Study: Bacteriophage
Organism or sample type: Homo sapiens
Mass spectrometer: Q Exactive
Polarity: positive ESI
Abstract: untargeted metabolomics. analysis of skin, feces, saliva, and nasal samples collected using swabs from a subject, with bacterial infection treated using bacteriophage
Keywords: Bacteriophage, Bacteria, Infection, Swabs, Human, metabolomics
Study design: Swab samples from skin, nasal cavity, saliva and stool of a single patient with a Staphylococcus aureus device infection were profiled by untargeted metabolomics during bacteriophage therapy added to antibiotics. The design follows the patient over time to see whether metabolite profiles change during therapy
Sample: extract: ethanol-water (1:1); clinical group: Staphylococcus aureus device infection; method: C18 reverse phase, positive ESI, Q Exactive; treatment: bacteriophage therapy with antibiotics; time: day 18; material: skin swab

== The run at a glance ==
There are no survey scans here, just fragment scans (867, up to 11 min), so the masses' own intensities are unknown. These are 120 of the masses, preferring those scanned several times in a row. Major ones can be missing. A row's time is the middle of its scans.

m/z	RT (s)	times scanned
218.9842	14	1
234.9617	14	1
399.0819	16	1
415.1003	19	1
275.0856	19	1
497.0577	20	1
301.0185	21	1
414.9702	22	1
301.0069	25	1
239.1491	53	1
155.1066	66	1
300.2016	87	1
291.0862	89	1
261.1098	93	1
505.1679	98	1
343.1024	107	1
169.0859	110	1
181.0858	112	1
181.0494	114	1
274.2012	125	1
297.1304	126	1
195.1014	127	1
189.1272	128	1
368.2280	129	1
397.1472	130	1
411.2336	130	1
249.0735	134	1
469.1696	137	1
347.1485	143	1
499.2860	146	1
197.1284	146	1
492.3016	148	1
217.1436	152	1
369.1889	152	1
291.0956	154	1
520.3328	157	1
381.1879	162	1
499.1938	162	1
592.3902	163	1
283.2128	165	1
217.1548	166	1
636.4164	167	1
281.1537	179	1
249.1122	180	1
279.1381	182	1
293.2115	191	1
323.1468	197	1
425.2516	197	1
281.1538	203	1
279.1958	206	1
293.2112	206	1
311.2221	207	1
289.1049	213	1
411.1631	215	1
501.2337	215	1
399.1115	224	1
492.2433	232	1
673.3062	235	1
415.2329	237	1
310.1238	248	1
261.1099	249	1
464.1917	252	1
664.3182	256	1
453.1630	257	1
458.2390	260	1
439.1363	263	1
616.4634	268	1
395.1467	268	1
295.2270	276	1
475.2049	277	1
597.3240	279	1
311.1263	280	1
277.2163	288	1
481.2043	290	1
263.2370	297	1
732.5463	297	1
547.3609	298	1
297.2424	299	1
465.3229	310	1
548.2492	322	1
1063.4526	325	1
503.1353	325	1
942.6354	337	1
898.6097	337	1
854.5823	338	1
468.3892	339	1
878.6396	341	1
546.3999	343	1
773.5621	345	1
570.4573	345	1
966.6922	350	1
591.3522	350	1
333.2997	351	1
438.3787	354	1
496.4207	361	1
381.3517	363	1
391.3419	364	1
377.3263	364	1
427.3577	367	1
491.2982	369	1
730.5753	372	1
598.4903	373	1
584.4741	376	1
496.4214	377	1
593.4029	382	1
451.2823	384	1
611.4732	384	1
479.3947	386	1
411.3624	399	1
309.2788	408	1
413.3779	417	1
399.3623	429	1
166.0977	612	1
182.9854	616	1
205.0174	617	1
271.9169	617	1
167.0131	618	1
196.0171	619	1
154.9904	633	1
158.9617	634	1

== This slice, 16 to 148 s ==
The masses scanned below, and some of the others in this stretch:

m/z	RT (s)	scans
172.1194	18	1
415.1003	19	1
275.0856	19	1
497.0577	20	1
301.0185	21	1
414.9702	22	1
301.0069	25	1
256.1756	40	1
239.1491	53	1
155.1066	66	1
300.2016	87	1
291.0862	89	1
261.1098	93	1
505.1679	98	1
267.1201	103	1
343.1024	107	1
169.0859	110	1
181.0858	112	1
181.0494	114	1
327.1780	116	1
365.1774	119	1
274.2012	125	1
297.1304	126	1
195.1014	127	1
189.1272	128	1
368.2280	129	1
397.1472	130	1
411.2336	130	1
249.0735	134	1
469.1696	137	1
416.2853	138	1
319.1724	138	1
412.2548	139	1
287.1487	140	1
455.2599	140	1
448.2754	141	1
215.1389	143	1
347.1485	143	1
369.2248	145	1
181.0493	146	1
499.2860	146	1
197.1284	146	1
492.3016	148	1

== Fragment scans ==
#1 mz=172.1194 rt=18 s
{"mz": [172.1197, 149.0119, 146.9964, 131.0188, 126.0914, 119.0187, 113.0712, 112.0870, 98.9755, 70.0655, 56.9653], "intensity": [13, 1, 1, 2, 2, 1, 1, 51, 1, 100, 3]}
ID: Composition C6H14N5O+; not identified further.
Peaks: 70.0655 C4H8N+; 112.0870 C5H10N3+; 172.1197 C6H14N5O+ (precursor)

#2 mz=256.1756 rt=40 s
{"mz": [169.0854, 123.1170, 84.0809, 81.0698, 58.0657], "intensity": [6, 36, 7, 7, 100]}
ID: Composition C10H26NO6+; not identified further. Another ion of the same compound would help confirm this.
Peaks: 81.0698 C6H9+; 123.1170 C9H15+

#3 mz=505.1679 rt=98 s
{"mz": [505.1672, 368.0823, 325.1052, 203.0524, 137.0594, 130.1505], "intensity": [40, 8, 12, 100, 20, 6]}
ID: Composition C23H30NaO11+; not identified further.
Peaks: 137.0594 C8H9O2+; 203.0524 C6H12NaO6+; 325.1052 C17H18NaO5+; 505.1672 C23H30NaO11+ (precursor)

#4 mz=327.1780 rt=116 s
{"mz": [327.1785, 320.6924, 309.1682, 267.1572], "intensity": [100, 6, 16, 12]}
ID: Composition C15H28NaO6+; not identified further.
Peaks: 267.1572 C13H24NaO4+; 309.1682 C15H26NaO5+; 327.1785 C15H28NaO6+ (precursor)

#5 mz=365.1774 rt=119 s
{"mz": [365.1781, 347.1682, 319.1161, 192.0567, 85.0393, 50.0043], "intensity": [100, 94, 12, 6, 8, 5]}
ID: Ion C21H22FN4O+; neutral C21H21FN4O, RDBE 13; structure open.
Peaks: 85.0393 C3H5N2O+; 347.1682 C21H20FN4+; 365.1781 C21H22FN4O+ (precursor)

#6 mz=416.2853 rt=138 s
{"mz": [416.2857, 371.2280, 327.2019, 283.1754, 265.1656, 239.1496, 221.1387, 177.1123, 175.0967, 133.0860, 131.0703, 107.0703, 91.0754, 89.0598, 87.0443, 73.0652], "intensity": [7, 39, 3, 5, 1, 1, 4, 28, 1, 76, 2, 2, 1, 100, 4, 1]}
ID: Ion C18H42NO9+, likely [M+NH4]+ of C18H38O9; structure open. Likely class: Organooxygen compounds.
Candidates for C18H38O9 [M+NH4]+, with the chance of each: 3,6,9,12,15,18,21,24-octaoxahexacosan-1-ol, CCOCCOCCOCCOCCOCCOCCOCCOCCO (0.41); other (0.59)
Peaks: 89.0598 C4H9O2+; 133.0860 C6H13O3+; 177.1123 C8H17O4+; 221.1387 C10H21O5+; 283.1754 C12H27O7+; 371.2280 C16H35O9+; 416.2857 C18H42NO9+ (precursor)

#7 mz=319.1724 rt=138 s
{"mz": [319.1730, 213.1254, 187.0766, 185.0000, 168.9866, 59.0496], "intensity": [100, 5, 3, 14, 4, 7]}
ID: Best ion formula, uncertain: C13H28NaO7+. Another ion of the same compound would help confirm this.

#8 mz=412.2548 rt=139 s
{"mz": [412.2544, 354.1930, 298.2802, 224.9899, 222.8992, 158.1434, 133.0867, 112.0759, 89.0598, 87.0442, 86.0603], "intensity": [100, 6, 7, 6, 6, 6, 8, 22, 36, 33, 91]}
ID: Best ion formula, uncertain: C18H38NO9+. Another ion of the same compound would help confirm this.
Peaks: 86.0603 C4H8NO+; 87.0442 C4H7O2+; 89.0598 C4H9O2+; 112.0759 C6H10NO+; 133.0867 C6H13O3+; 412.2544 C18H38NO9+ (precursor)

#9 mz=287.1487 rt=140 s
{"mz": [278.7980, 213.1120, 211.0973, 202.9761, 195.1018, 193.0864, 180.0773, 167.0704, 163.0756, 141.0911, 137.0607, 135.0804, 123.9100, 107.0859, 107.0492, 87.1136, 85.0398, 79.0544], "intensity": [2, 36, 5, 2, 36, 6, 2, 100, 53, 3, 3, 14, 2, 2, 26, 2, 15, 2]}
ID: Tentatively COc1cc(CCCO)cc(OC)c1OC(CO)CO (C14H22O6, [M+H]+).
Candidates for C14H22O6 [M+H]+, with the chance of each: COc1cc(CCCO)cc(OC)c1OC(CO)CO (0.67); other (0.33)
Peaks: 107.0492 C7H7O+; 135.0804 C9H11O+; 167.0704 C9H11O3+; 193.0864 C11H13O3+; 195.1018 C11H15O3+; 211.0973 C11H15O4+; 213.1120 C11H17O4+

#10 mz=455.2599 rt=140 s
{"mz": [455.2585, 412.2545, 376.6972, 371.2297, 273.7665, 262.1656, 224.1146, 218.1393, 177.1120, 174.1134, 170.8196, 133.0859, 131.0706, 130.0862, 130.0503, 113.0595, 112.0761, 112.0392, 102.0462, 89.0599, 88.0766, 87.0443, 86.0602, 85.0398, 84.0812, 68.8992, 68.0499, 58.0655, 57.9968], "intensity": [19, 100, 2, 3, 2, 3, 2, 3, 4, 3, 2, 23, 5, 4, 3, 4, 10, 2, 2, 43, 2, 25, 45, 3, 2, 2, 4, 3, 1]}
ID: Losses from the precursor: HNCO to 412.2545. By mass alone: 133.0859 C6H13O3+, 131.0706 C6H11O3+, 112.0761 C6H10NO+, 89.0599 C4H9O2+, 87.0443 C4H7O2+, 86.0602 C4H8NO+. Commonly read as 133.0859 (polyethylene glycol unit), 89.0599 (polyethylene glycol unit), though other structures fit. Candidate ion formulas, none certain: C19H39N2O10+, score 0.40.

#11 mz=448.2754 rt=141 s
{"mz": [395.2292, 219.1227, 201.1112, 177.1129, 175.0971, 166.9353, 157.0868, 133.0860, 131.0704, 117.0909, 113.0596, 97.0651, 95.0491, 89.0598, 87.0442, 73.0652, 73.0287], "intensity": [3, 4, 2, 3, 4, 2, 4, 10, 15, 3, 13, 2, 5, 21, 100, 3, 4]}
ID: Best ion formula, uncertain: C18H42NO11+.
Peaks: 73.0287 C3H5O2+; 87.0442 C4H7O2+; 89.0598 C4H9O2+; 95.0491 C6H7O+; 113.0596 C6H9O2+; 131.0704 C6H11O3+; 133.0860 C6H13O3+; 175.0971 C8H15O4+; 219.1227 C10H19O5+

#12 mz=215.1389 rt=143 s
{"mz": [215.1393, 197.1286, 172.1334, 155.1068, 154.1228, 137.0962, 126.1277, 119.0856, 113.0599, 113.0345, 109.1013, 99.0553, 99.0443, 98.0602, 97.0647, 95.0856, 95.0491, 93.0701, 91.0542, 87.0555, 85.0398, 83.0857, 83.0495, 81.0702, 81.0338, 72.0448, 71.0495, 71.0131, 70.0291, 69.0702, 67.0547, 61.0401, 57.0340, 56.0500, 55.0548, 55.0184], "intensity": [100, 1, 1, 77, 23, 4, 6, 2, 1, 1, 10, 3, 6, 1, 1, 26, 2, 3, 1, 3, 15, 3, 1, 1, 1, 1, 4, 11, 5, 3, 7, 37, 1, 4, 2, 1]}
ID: Tentatively Dethiobiotin, CC1NC(=O)NC1CCCCCC(=O)O (C10H18N2O3, [M+H]+).
Candidates for C10H18N2O3 [M+H]+, with the chance of each: Dethiobiotin, CC1NC(=O)NC1CCCCCC(=O)O (0.59); other (0.41)
Peaks: 56.0500 C3H6N+; 67.0547 C5H7+; 70.0291 C3H4NO+; 71.0131 C3H3O2+; 71.0495 C4H7O+; 85.0398 C3H5N2O+; 93.0701 C7H9+; 95.0856 C7H11+; 99.0443 C5H7O2+; 99.0553 C4H7N2O+; 109.1013 C8H13+; 126.1277 C8H16N+; 137.0962 C9H13O+; 154.1228 C9H16NO+; 155.1068 C9H15O2+; 215.1393 C10H19N2O3+ (precursor)

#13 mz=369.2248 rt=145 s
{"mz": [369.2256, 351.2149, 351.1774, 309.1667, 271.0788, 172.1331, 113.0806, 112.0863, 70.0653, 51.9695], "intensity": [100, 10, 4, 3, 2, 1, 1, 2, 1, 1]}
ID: Losses from the precursor: H2O to 351.2149. By mass alone: 172.1331 C9H18NO2+, 70.0653 C4H8N+.

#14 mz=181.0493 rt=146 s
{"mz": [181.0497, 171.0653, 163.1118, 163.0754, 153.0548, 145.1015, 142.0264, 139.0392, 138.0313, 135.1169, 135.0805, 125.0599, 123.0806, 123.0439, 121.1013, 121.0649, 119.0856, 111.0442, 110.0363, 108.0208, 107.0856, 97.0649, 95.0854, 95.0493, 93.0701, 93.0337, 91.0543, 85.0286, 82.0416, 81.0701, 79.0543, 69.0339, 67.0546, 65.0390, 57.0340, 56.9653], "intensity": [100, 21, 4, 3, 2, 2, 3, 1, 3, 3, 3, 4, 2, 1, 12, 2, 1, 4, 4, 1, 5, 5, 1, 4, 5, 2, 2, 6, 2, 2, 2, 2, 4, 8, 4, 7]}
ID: Tentatively Syringic acid, COc1cc(C(=O)O)cc(OC)c1O (C9H10O5, [M+H-H2O]+).
Candidates for C9H10O5 [M+H-H2O]+, with the chance of each: Syringic acid, COc1cc(C(=O)O)cc(OC)c1O (0.56); 3-Hydroxy-4,5-dimethoxybenzoic acid, COc1cc(C(=O)O)cc(O)c1OC (0.05); other (0.39)
Peaks: 57.0340 C3H5O+; 65.0390 C5H5+; 67.0546 C5H7+; 69.0339 C4H5O+; 79.0543 C6H7+; 81.0701 C6H9+; 85.0286 C4H5O2+; 91.0543 C7H7+; 93.0337 C6H5O+; 93.0701 C7H9+; 95.0493 C6H7O+; 97.0649 C6H9O+; 110.0363 C6H6O2+•; 111.0442 C6H7O2+; 123.0439 C7H7O2+; 125.0599 C7H9O2+; 138.0313 C7H6O3+•; 139.0392 C7H7O3+; 142.0264 C6H6O4+•; 153.0548 C8H9O3+; 181.0497 C9H9O4+ (precursor)

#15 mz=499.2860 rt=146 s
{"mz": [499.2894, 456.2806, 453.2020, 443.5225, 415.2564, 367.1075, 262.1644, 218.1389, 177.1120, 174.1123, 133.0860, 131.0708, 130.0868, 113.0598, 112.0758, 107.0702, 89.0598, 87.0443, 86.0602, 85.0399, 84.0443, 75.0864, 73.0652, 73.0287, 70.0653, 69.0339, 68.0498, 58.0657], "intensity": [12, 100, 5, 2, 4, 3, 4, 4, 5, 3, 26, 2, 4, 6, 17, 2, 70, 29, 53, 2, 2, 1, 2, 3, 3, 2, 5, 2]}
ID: Losses from the precursor: HNCO to 456.2806. By mass alone: 133.0860 C6H13O3+, 113.0598 C6H9O2+, 112.0758 C6H10NO+, 89.0598 C4H9O2+, 87.0443 C4H7O2+, 86.0602 C4H8NO+, 68.0498 C4H6N+. Commonly read as 133.0860 (polyethylene glycol unit), 89.0598 (polyethylene glycol unit), though other structures fit. Candidate ion formulas, none certain: C21H43N2O11+, score 0.32.

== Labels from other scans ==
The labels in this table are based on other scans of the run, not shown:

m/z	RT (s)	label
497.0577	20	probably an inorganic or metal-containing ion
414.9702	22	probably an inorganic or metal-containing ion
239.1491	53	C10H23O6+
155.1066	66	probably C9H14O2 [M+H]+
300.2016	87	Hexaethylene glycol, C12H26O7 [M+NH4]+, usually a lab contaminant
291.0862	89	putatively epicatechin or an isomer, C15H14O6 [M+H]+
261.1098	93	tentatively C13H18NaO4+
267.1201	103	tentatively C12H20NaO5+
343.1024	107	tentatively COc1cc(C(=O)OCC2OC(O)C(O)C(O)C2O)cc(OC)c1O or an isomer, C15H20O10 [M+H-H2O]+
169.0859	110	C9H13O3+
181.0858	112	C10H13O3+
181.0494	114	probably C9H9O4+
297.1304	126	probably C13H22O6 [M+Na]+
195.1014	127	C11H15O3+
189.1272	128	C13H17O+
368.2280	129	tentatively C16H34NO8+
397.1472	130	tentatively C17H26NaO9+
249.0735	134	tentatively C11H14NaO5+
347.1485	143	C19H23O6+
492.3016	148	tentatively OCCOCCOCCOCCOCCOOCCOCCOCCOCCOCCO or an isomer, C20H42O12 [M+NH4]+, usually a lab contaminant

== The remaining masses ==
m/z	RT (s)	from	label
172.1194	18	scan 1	C6H14N5O+
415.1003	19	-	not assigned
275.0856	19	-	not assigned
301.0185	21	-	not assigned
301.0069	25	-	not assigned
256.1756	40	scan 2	probably C10H26NO6+
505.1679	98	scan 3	C23H30NaO11+
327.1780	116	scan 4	C15H28NaO6+
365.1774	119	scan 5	C21H22FN4O+
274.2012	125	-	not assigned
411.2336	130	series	likely a PEG-type polymer or detergent, one of a series 44.026 Da apart in neutral mass
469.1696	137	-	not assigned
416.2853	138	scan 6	probably C18H38O9 [M+NH4]+, in a PEG-type series, so probably a contaminant
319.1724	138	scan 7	tentatively C13H28NaO7+
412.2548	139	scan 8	tentatively C18H38NO9+
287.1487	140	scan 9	tentatively COc1cc(CCCO)cc(OC)c1OC(CO)CO, C14H22O6 [M+H]+
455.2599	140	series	likely a PEG-type polymer or detergent, one of a series 44.026 Da apart in neutral mass
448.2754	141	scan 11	tentatively C18H42NO11+
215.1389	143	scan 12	tentatively Dethiobiotin, C10H18N2O3 [M+H]+
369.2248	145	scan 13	not assigned
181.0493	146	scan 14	tentatively Syringic acid, C9H10O5 [M+H-H2O]+
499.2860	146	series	likely a PEG-type polymer or detergent, one of a series 44.026 Da apart in neutral mass
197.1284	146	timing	probably [M+H-H2O]+ of the molecule that gives 215.1389 (tentatively Dethiobiotin)

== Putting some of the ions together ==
- At 143 s, 2 masses probably come from one molecule, tentatively Dethiobiotin (C10H18N2O3): 215.1389 [M+H]+ and 197.1284 [M+H-H2O]+.